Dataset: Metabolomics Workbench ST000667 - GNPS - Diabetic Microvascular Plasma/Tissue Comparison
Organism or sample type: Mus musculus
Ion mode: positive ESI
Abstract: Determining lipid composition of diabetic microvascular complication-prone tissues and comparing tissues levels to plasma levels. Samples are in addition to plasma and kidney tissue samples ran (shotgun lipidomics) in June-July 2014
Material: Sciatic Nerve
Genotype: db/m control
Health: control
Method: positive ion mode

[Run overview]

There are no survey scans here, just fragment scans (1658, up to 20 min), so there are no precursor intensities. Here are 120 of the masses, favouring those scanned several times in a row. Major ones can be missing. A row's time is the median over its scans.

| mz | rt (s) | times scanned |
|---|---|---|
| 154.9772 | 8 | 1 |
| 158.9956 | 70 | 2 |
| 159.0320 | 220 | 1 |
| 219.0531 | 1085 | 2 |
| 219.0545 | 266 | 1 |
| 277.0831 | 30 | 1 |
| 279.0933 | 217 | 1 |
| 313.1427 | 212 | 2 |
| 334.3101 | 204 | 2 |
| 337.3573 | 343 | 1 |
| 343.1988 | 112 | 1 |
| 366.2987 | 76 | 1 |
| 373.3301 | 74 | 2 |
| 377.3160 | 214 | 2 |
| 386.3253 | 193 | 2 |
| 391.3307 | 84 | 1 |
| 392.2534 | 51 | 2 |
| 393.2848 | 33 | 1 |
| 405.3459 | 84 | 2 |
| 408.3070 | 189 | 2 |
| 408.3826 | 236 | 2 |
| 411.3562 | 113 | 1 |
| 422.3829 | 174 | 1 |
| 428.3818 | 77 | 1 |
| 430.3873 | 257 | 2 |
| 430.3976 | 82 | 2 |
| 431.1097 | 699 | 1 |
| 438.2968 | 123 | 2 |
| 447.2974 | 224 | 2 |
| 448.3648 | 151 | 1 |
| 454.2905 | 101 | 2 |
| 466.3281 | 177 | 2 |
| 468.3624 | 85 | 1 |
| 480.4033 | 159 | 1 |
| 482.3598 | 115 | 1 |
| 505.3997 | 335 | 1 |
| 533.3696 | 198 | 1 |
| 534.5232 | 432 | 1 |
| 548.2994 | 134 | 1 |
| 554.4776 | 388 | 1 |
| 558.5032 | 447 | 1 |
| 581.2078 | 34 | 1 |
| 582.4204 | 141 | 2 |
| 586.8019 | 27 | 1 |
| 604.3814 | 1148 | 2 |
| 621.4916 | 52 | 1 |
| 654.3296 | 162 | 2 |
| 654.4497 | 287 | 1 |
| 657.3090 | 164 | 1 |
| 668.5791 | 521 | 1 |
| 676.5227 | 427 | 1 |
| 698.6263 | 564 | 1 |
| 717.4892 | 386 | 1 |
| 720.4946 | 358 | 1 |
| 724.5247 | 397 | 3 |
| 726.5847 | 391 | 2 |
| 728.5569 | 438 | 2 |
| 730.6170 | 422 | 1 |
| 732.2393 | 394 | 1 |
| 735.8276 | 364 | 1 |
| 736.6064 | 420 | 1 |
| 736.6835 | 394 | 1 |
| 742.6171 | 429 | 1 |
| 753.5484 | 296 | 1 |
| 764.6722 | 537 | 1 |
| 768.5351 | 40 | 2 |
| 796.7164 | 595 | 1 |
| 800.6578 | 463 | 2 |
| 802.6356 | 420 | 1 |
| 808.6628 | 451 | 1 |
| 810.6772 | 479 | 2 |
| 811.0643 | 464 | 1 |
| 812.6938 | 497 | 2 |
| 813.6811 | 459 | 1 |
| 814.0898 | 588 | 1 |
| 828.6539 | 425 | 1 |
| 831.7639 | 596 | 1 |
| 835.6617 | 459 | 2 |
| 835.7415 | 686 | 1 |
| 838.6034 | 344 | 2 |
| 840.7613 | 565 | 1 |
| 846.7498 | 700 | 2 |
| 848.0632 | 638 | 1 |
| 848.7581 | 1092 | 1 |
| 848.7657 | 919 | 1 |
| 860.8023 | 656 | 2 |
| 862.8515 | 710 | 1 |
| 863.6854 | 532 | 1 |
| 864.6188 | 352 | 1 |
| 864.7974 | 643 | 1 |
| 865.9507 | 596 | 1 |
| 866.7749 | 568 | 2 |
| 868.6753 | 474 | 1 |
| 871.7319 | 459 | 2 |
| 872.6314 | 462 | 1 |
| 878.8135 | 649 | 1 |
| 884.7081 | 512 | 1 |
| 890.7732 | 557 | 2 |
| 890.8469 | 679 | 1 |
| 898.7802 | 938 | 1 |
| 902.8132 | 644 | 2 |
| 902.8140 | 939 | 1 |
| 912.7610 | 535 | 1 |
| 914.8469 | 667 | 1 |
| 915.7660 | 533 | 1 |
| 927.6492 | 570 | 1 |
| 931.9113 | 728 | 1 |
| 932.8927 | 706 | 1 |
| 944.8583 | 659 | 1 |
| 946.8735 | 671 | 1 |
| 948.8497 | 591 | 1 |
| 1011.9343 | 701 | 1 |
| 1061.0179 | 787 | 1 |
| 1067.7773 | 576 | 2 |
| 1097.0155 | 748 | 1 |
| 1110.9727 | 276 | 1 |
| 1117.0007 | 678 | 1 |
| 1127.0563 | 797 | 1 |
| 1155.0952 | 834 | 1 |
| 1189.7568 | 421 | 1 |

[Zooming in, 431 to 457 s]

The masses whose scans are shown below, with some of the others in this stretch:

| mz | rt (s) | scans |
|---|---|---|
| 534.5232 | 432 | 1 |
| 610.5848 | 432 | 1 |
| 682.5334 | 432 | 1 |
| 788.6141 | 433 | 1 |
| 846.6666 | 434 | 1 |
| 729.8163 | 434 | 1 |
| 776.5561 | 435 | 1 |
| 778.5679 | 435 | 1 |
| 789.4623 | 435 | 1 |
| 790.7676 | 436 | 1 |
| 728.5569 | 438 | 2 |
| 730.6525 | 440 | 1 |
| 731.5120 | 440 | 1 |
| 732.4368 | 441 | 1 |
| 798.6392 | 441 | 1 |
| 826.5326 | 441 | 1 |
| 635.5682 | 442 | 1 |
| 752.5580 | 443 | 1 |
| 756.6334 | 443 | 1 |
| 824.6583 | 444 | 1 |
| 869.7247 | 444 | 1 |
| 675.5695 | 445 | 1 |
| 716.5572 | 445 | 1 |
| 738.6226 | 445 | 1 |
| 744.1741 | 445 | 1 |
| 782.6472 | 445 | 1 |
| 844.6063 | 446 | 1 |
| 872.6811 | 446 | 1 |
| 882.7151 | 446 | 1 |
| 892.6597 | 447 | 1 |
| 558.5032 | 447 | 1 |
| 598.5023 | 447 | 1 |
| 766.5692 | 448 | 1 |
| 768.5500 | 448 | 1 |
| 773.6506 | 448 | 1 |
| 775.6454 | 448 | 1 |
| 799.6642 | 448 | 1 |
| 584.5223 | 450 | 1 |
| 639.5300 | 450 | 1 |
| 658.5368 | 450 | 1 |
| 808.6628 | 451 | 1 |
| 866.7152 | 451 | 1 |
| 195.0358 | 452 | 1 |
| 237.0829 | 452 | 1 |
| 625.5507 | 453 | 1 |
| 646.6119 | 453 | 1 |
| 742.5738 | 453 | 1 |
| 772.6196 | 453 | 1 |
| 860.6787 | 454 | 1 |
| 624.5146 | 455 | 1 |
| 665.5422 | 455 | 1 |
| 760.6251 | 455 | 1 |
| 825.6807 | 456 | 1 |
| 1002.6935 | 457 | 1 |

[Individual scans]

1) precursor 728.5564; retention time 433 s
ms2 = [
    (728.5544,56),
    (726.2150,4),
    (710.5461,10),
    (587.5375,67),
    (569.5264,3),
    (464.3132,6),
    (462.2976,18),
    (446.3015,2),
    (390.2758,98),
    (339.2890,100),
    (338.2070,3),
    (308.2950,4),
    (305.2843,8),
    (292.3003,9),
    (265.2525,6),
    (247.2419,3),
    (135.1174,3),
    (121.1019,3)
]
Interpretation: C41H79NO7P+; most likely C41H78NO7P as [M+H]+. No structure assigned. Estimated probability 0.97. Likely class: Glycerophospholipids.
Peak assignments: 265.2525: C18H33O+; 292.3003: C20H38N+; 305.2843: C21H37O+; 308.2950: C20H38NO+; 339.2890: C21H39O3+; 390.2758: C20H41NO4P+; 462.2976: C23H45NO6P+; 464.3132: C23H47NO6P+; 587.5375: C39H71O3+; 710.5461: C41H77NO6P+ loss of H2O; 728.5544: C41H79NO7P+ precursor

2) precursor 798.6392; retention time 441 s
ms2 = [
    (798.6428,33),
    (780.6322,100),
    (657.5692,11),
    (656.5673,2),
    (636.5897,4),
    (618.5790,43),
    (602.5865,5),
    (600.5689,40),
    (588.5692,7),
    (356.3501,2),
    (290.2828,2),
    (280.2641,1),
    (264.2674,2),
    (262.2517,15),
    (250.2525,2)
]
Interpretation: C46H88NO9+; most likely C46H87NO9 as [M+H]+. No structure assigned. Estimated probability 0.99. Likely class: Sphingolipids.
Peak assignments: 262.2517: C18H32N+; 588.5692: C39H74NO2+; 602.5865: C40H76NO2+; 618.5790: C40H76NO3+; 636.5897: C40H78NO4+; 657.5692: C39H77O7+; 780.6322: C46H86NO8+ loss of H2O; 798.6428: C46H88NO9+ precursor

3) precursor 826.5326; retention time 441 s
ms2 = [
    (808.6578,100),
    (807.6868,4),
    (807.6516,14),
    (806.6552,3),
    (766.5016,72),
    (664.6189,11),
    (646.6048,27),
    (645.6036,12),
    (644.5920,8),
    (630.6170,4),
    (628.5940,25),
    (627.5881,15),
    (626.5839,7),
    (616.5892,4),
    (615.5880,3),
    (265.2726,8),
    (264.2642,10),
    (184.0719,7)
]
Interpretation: Tentative composition C48H77NO8P+. Much of the strong signal is not assigned to this ion.

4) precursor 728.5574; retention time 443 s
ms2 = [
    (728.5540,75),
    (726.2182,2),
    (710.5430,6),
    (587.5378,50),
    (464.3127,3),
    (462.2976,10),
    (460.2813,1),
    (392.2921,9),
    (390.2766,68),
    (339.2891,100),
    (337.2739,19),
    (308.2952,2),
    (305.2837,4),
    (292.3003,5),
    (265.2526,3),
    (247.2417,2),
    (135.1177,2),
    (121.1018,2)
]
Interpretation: C41H79NO7P+; most likely C41H78NO7P as [M+H]+. No structure assigned. Estimated probability 0.98.
Peak assignments: 292.3003: C20H38N+; 305.2837: C21H37O+; 337.2739: C21H37O3+; 339.2891: C21H39O3+; 392.2921: C20H43NO4P+; 462.2976: C23H45NO6P+; 587.5378: C39H71O3+; 728.5540: C41H79NO7P+ precursor

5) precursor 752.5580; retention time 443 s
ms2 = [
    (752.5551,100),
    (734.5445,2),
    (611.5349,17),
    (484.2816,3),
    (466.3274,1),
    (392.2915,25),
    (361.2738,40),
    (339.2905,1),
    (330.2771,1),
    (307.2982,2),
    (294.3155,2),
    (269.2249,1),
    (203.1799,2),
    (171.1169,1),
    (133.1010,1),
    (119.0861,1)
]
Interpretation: [M+H]+ of PE O-38:5, C43H78NO7P. Estimated probability 0.99.
Peak assignments: 203.1799: C15H23+; 294.3155: C20H40N+; 307.2982: C21H39O+; 361.2738: C23H37O3+; 392.2915: C20H43NO4P+; 484.2816: C25H43NO6P+; 734.5445: C43H77NO6P+ loss of H2O; 752.5551: C43H79NO7P+ precursor

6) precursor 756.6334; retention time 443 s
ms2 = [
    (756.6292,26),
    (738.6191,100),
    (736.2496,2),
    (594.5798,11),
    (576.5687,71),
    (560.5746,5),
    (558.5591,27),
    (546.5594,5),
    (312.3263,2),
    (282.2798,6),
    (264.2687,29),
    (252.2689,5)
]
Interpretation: Ion formula C44H86NO8+; adduct and structure open. Estimated probability 1.00.
Peak assignments: 252.2689: C17H34N+; 264.2687: C18H34N+; 282.2798: C18H36NO+; 546.5594: C37H72NO+; 558.5591: C38H72NO+; 560.5746: C38H74NO+; 576.5687: C38H74NO2+; 594.5798: C38H76NO3+; 756.6292: C44H86NO8+ precursor

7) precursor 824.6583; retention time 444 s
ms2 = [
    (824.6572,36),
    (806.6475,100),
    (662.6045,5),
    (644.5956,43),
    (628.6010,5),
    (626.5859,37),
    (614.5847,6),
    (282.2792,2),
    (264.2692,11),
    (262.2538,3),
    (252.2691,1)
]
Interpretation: C48H90NO9+; most likely C48H89NO9 as [M+H]+. No structure assigned. Estimated probability 0.99. Likely class: Sphingolipids.
Peak assignments: 264.2692: C18H34N+; 626.5859: C42H76NO2+; 628.6010: C42H78NO2+; 644.5956: C42H78NO3+; 662.6045: C42H80NO4+; 806.6475: C48H88NO8+ loss of H2O; 824.6572: C48H90NO9+ precursor

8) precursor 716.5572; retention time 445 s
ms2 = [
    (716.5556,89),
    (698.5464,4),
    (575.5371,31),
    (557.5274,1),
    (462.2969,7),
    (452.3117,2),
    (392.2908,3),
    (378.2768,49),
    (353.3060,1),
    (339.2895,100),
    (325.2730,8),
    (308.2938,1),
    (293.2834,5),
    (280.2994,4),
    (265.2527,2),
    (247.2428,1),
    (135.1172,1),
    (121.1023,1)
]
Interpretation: C40H79NO7P+; most likely C40H78NO7P as [M+H]+. No structure assigned. Estimated probability 1.00. Likely class: Glycerophospholipids.
Peak assignments: 280.2994: C19H38N+; 293.2834: C20H37O+; 325.2730: C20H37O3+; 339.2895: C21H39O3+; 462.2969: C23H45NO6P+; 575.5371: C38H71O3+; 716.5556: C40H79NO7P+ precursor

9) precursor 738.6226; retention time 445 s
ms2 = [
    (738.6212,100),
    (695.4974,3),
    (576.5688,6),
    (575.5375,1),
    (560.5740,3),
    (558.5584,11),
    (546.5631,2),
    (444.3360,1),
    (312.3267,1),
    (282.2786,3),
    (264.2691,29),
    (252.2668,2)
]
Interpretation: Ion formula C44H84NO7+; adduct and structure open. Estimated probability 0.98. Likely class: Sphingolipids.
Peak assignments: 264.2691: C18H34N+; 282.2786: C18H36NO+; 546.5631: C37H72NO+; 558.5584: C38H72NO+; 560.5740: C38H74NO+; 576.5688: C38H74NO2+; 738.6212: C44H84NO7+ precursor

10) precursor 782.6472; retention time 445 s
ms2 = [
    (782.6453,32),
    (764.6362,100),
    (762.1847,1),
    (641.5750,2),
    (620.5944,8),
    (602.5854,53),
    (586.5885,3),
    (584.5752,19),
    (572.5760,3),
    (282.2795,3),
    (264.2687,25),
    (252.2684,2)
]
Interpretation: C46H88NO8+; most likely C46H87NO8 as [M+H]+. No structure assigned. Estimated probability 0.94. Likely class: Sphingolipids.
Peak assignments: 264.2687: C18H34N+; 584.5752: C40H74NO+; 602.5854: C40H76NO2+; 620.5944: C40H78NO3+; 764.6362: C46H86NO7+ loss of H2O; 782.6453: C46H88NO8+ precursor

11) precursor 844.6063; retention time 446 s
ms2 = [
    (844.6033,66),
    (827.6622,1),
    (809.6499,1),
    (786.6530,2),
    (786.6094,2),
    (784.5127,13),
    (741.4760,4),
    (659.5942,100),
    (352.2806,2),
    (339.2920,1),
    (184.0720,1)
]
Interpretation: Lipid: PS 40:2 (C46H86NO10P, [M+H]+).
Peak assignments: 659.5942: C43H79O4+; 844.6033: C46H87NO10P+ precursor

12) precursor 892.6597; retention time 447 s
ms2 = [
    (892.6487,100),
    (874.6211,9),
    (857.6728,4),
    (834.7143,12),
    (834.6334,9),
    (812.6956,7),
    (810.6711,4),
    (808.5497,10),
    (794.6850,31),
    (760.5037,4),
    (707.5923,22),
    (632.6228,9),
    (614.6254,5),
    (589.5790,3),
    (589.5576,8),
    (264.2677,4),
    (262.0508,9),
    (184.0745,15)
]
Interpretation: Tentatively the lipid PI-Cer 42:0;O3 (C48H96NO12P, [M+H-H2O]+). Estimated probability 0.56.
Peak assignments: 264.2677: C18H34N+; 589.5576: C39H73O3+; 614.6254: C42H80NO+; 707.5923: C40H84O7P+; 794.6850: C48H92NO7+ loss of H3PO4; 812.6956: C48H94NO8+ loss of HPO3

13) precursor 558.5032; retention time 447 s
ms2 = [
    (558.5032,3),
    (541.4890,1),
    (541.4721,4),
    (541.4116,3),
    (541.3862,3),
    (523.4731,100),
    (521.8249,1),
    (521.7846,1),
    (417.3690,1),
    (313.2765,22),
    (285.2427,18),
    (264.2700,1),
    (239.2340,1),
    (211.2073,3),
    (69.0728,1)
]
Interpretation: Fragments are those of a diacylglycerol. Mass fits DG 14:0_16:0, C33H64O5, as [M+NH4]+.
Peak assignments: 285.2427: C17H33O3+; 523.4731: C33H63O4+ loss of H2O + NH3; 558.5032: C33H68NO5+ precursor

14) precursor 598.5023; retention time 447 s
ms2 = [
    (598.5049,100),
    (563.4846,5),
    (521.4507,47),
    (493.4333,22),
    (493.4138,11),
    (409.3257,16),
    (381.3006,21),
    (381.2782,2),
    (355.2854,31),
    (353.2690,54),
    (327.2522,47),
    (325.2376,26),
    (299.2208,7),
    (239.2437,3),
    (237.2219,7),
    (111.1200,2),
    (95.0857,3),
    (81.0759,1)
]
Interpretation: C35H68NO6+; most likely C35H64O6 as [M+NH4]+. No structure assigned. Estimated probability 0.92. Likely class: Glycerolipids.
Peak assignments: 95.0857: C7H11+; 237.2219: C16H29O+; 299.2208: C17H31O4+; 325.2376: C19H33O4+; 327.2522: C19H35O4+; 353.2690: C21H37O4+; 355.2854: C21H39O4+; 381.3006: C23H41O4+; 493.4138: C30H55NO4+•; 598.5049: C35H68NO6+ precursor

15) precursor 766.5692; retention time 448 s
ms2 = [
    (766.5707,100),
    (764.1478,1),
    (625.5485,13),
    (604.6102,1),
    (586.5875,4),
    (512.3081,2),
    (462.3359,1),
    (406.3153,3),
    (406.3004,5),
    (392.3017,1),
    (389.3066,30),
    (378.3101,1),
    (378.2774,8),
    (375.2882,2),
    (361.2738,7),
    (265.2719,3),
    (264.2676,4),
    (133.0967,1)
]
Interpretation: Ion formula C44H81NO7P+; adduct and structure open. Estimated probability 0.99. Likely class: Glycerophospholipids.
Peak assignments: 264.2676: C18H34N+; 361.2738: C23H37O3+; 375.2882: C24H39O3+; 389.3066: C25H41O3+; 462.3359: C24H49NO5P+; 766.5707: C44H81NO7P+ precursor

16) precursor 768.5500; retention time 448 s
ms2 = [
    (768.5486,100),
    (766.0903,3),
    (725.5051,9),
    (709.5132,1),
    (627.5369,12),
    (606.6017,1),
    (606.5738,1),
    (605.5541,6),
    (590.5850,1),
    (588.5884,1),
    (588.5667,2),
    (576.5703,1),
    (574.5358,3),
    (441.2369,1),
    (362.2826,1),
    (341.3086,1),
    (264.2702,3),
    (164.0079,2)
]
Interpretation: Probably PE 38:4, C43H78NO8P, as [M+H]+. Estimated probability 0.73.
Peak assignments: 264.2702: C18H34N+; 576.5703: C38H74NO2+; 590.5850: C39H76NO2+; 627.5369: C41H71O4+; 709.5132: C41H74O7P+ loss of C2H5NO; 768.5486: C43H79NO8P+ precursor

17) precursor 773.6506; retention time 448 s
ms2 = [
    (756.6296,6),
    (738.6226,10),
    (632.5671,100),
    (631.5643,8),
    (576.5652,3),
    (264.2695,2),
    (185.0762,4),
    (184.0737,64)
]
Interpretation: Lipid: SM 39:1;O2 (C44H89N2O6P, [M+H]+). Sum composition; the individual chains are not resolved.
Peak assignments: 184.0737: C5H15NO4P+; 756.6296: C44H87NO6P+ loss of NH3

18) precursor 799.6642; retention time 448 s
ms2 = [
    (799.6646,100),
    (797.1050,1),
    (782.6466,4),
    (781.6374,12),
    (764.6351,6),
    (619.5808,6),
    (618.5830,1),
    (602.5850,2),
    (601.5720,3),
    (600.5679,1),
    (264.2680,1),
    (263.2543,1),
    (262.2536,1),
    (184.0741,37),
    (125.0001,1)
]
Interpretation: sphingomyelin; SM 41:2;O2; C46H91N2O6P; [M+H]+.
Peak assignments: 184.0741: C5H15NO4P+; 602.5850: C40H76NO2+; 764.6351: C46H87NO5P+ loss of H2O + NH3; 781.6374: C46H88NO6P+•; 782.6466: C46H89NO6P+ loss of NH3; 799.6646: C46H92N2O6P+ precursor

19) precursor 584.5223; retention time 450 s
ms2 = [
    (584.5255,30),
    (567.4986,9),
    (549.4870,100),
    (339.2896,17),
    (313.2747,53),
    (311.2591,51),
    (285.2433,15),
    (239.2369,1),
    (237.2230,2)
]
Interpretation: Fragments are those of a diacylglycerol. Mass fits DG 16:0_16:1, C35H66O5, as [M+NH4]+.
Peak assignments: 285.2433: C17H33O3+; 311.2591: C19H35O3+; 313.2747: C19H37O3+; 339.2896: C21H39O3+; 549.4870: C35H65O4+ loss of H2O + NH3; 567.4986: C35H67O5+ loss of NH3; 584.5255: C35H70NO5+ precursor

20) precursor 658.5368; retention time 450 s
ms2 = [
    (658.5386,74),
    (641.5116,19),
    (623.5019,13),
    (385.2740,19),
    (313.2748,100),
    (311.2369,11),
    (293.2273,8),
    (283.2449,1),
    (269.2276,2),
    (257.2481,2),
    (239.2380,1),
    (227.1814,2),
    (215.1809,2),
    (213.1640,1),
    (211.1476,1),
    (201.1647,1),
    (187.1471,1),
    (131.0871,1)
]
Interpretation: DG 16:0_22:6, C41H68O5, [M+NH4]+; diacylglycerol by its class-specific fragments.
Peak assignments: 293.2273: C22H29+; 311.2369: C22H31O+; 313.2748: C19H37O3+; 385.2740: C25H37O3+; 623.5019: C41H67O4+ loss of H2O + NH3; 641.5116: C41H69O5+ loss of NH3; 658.5386: C41H72NO5+ precursor

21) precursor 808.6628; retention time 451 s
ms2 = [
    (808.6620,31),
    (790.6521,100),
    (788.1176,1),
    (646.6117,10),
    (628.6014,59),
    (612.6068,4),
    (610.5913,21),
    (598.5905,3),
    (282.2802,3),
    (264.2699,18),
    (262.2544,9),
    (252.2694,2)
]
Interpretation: C48H90NO8+; most likely C48H89NO8 as [M+H]+. No structure assigned. Estimated probability 0.99. Likely class: Sphingolipids.
Peak assignments: 262.2544: C18H32N+; 264.2699: C18H34N+; 610.5913: C42H76NO+; 628.6014: C42H78NO2+; 646.6117: C42H80NO3+; 790.6521: C48H88NO7+ loss of H2O; 808.6620: C48H90NO8+ precursor

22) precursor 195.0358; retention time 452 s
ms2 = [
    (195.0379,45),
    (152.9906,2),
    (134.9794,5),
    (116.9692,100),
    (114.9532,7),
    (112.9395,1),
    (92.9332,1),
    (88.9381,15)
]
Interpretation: Reads as inorganic or metal-containing ion. Estimated probability 0.80.

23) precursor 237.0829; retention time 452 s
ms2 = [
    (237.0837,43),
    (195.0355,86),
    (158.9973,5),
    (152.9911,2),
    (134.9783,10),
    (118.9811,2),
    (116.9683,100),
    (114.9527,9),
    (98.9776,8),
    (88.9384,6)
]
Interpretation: Reads as inorganic or metal-containing ion. Estimated probability 0.93.

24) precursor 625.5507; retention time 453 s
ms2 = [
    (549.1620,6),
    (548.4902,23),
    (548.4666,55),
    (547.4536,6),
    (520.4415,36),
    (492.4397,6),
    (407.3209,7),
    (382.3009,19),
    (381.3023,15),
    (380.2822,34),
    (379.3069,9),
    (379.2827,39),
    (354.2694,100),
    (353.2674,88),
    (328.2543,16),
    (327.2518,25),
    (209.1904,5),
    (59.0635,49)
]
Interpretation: Tentative composition C37H73N2O5+. Another ion of the same compound would help confirm this.

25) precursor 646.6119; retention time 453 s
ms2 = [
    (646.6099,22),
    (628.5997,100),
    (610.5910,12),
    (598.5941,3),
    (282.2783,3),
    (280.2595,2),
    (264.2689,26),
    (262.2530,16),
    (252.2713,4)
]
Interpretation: C42H80NO3+; most likely C42H79NO3 as [M+H]+. No structure assigned. Estimated probability 0.99. Likely class: Sphingolipids.
Peak assignments: 262.2530: C18H32N+; 264.2689: C18H34N+; 610.5910: C42H76NO+ loss of 2 H2O; 628.5997: C42H78NO2+ loss of H2O; 646.6099: C42H80NO3+ precursor

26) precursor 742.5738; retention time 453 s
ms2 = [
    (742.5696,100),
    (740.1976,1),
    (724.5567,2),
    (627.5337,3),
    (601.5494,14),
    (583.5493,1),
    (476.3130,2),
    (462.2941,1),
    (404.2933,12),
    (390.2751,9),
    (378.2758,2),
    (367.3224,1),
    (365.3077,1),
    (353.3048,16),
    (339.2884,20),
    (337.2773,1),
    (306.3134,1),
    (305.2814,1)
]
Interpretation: C42H81NO7P+; most likely C42H80NO7P as [M+H]+. No structure assigned. Estimated probability 0.98. Likely class: Glycerophospholipids.
Peak assignments: 339.2884: C21H39O3+; 353.3048: C22H41O3+; 367.3224: C23H43O3+; 378.2758: C19H41NO4P+; 390.2751: C20H41NO4P+; 476.3130: C24H47NO6P+; 627.5337: C41H71O4+; 742.5696: C42H81NO7P+ precursor

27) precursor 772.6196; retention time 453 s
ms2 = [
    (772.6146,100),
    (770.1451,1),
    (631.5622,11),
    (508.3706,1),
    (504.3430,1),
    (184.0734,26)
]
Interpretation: Level 3: PC O-36:2 | C44H86NO7P | [M+H]+.
Peak assignments: 184.0734: C5H15NO4P+; 504.3430: C26H51NO6P+; 631.5622: C41H75O4+; 772.6146: C44H87NO7P+ precursor

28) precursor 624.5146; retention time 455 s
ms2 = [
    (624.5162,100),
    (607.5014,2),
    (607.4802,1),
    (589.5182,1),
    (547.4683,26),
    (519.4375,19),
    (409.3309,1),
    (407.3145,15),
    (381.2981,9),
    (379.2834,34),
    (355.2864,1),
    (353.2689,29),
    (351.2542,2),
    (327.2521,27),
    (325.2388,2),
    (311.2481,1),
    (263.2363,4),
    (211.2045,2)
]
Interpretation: C37H70NO6+; most likely C37H66O6 as [M+NH4]+. No structure assigned. Estimated probability 0.91. Likely class: Glycerolipids.
Peak assignments: 211.2045: C14H27O+; 263.2363: C18H31O+; 325.2388: C19H33O4+; 327.2521: C19H35O4+; 351.2542: C21H35O4+; 353.2689: C21H37O4+; 379.2834: C23H39O4+; 381.2981: C23H41O4+; 407.3145: C25H43O4+; 409.3309: C25H45O4+; 519.4375: C33H59O4+; 624.5162: C37H70NO6+ precursor

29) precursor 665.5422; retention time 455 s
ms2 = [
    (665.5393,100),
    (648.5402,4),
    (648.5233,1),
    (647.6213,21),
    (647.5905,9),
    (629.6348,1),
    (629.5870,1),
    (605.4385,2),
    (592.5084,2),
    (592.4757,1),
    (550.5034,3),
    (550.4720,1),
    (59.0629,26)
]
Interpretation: Reads as inorganic or metal-containing ion. Estimated probability 0.80.

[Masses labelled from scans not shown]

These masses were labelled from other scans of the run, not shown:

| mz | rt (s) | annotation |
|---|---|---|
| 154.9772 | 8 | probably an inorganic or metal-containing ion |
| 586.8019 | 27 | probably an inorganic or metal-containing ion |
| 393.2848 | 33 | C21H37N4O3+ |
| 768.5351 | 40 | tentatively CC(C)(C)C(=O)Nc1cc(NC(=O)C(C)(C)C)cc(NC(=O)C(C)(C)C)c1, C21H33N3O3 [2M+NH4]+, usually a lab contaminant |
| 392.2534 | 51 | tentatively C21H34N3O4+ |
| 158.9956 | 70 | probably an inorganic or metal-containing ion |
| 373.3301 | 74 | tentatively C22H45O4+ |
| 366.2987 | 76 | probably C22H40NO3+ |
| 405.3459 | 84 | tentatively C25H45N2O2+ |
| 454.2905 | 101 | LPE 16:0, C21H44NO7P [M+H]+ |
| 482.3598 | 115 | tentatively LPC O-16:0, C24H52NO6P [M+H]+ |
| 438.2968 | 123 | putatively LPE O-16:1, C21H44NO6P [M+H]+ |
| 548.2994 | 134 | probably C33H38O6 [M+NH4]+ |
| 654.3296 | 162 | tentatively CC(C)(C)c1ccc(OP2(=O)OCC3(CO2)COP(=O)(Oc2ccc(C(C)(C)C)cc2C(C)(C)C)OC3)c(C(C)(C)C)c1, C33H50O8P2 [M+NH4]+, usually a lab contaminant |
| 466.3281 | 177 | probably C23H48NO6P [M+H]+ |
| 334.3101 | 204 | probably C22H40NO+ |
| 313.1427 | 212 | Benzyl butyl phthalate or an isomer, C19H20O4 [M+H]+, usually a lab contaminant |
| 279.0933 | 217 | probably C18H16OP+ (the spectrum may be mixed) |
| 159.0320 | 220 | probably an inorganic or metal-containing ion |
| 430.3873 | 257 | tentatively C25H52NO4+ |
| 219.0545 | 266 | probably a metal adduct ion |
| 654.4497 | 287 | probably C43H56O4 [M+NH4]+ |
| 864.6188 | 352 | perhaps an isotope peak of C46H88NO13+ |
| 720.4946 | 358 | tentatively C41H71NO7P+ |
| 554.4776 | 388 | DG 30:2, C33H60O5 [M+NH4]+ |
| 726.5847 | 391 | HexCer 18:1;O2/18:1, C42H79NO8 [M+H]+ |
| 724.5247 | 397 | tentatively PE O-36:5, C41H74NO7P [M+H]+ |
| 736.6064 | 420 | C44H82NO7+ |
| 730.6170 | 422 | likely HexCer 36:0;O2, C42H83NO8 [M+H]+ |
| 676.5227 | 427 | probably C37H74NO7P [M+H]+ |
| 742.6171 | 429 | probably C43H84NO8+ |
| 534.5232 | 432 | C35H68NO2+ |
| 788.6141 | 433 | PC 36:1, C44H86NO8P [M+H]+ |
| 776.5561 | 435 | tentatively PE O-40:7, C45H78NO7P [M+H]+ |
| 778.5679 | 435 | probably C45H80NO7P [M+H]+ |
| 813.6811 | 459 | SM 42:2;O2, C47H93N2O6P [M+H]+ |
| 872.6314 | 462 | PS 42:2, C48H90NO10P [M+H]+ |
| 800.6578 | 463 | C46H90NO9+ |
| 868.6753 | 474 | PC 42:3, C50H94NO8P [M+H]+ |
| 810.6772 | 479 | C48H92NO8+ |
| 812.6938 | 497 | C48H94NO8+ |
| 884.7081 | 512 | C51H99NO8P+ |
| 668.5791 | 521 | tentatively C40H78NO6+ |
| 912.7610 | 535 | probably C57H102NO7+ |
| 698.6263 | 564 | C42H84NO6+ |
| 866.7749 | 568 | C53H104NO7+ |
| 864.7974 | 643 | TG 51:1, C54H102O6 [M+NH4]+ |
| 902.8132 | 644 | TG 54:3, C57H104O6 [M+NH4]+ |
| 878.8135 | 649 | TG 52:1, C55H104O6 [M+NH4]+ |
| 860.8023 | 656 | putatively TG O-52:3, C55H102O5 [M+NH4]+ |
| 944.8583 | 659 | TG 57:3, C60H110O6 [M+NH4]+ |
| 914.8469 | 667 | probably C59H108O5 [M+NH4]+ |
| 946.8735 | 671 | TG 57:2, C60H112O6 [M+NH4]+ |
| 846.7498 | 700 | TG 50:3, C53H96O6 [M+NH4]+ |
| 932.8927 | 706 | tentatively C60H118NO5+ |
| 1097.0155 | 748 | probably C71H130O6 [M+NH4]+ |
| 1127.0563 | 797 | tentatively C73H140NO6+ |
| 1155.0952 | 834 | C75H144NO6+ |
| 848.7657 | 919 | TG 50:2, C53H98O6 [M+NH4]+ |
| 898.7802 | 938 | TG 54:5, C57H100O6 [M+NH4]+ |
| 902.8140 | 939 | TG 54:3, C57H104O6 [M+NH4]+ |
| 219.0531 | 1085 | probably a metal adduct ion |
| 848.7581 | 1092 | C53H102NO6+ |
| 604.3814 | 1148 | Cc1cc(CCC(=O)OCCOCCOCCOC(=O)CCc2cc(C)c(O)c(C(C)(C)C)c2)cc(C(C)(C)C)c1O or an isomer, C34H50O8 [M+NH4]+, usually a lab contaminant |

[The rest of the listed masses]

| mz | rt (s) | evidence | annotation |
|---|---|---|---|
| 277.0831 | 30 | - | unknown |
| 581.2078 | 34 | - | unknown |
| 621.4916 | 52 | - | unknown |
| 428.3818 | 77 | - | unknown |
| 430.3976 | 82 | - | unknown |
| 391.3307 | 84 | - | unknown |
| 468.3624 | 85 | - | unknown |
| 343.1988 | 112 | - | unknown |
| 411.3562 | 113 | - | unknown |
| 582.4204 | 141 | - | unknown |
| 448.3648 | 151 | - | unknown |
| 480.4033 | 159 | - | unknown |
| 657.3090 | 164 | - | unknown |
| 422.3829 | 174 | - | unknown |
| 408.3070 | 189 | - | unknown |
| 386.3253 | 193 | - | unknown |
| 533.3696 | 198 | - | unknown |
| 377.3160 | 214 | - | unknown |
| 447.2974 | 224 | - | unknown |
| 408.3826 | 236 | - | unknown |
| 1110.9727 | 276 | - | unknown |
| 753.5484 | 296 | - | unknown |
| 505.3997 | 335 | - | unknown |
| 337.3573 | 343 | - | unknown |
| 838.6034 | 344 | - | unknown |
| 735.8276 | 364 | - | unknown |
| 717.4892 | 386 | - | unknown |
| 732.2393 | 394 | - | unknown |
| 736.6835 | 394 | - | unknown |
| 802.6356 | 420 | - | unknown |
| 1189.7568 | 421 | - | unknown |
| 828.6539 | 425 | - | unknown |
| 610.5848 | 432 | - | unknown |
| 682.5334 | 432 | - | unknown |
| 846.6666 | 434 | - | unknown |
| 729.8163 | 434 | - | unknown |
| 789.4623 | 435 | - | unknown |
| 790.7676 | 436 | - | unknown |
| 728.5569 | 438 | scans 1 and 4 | probably C41H78NO7P [M+H]+ |
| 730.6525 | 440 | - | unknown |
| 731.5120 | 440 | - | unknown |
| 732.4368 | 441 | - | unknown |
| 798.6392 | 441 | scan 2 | probably C46H87NO9 [M+H]+ |
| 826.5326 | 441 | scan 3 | tentatively C48H77NO8P+ (the spectrum may be mixed) |
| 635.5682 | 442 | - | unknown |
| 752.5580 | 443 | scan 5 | PE O-38:5, C43H78NO7P [M+H]+ |
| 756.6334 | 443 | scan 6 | C44H86NO8+ |
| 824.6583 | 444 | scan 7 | probably C48H89NO9 [M+H]+ |
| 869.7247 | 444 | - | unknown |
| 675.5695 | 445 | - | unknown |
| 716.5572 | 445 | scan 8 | probably C40H78NO7P [M+H]+ |
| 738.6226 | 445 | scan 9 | C44H84NO7+ |
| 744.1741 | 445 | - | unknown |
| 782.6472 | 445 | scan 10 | probably C46H87NO8 [M+H]+ |
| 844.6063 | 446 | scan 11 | PS 40:2, C46H86NO10P [M+H]+ |
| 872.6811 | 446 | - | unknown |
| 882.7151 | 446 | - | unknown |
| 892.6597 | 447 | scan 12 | tentatively PI-Cer 42:0;O3, C48H96NO12P [M+H-H2O]+ |
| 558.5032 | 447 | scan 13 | DG 14:0_16:0, C33H64O5 [M+NH4]+ |
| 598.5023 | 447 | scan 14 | probably C35H64O6 [M+NH4]+ |
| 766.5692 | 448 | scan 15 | C44H81NO7P+ |
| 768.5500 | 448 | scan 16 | likely PE 38:4, C43H78NO8P [M+H]+ |
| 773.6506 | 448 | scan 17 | SM 39:1;O2, C44H89N2O6P [M+H]+ |
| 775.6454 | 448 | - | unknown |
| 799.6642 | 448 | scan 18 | SM 41:2;O2, C46H91N2O6P [M+H]+ |
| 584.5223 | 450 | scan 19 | DG 16:0_16:1, C35H66O5 [M+NH4]+ |
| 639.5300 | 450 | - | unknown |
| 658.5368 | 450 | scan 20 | DG 16:0_22:6, C41H68O5 [M+NH4]+ |
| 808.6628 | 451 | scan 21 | probably C48H89NO8 [M+H]+ |
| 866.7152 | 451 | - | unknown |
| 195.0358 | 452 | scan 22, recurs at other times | probably an inorganic or metal-containing ion (perhaps background, or a peak's tail) |
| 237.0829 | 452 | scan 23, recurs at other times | probably an inorganic or metal-containing ion (perhaps background, or a peak's tail) |
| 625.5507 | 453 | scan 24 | tentatively C37H73N2O5+ |
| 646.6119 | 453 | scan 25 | probably C42H79NO3 [M+H]+ |
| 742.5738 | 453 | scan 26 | probably C42H80NO7P [M+H]+ |
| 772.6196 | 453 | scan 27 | PC O-36:2, C44H86NO7P [M+H]+ |
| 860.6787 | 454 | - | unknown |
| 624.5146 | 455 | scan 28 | probably C37H66O6 [M+NH4]+ |
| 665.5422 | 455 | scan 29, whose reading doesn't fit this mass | unknown |
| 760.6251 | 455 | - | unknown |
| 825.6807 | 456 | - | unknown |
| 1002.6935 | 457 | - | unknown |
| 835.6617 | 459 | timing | probably [M+Na]+ of the molecule that gives 813.6811 (SM 42:2;O2) |
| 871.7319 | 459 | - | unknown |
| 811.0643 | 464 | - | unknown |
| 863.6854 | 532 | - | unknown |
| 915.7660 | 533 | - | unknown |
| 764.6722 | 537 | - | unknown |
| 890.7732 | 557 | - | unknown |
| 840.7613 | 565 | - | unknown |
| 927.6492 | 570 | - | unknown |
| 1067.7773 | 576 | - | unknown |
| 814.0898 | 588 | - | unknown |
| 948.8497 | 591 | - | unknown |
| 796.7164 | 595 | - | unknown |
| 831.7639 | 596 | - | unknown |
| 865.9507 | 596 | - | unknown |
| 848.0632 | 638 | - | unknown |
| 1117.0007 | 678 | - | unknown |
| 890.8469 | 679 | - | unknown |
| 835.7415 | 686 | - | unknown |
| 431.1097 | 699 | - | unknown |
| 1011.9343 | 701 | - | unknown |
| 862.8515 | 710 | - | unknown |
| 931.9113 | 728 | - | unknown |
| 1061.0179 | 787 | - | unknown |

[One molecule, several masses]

- At 459 s, 2 masses probably come from one molecule, SM 42:2;O2 (C47H93N2O6P): 813.6811 [M+H]+ and 835.6617 [M+Na]+.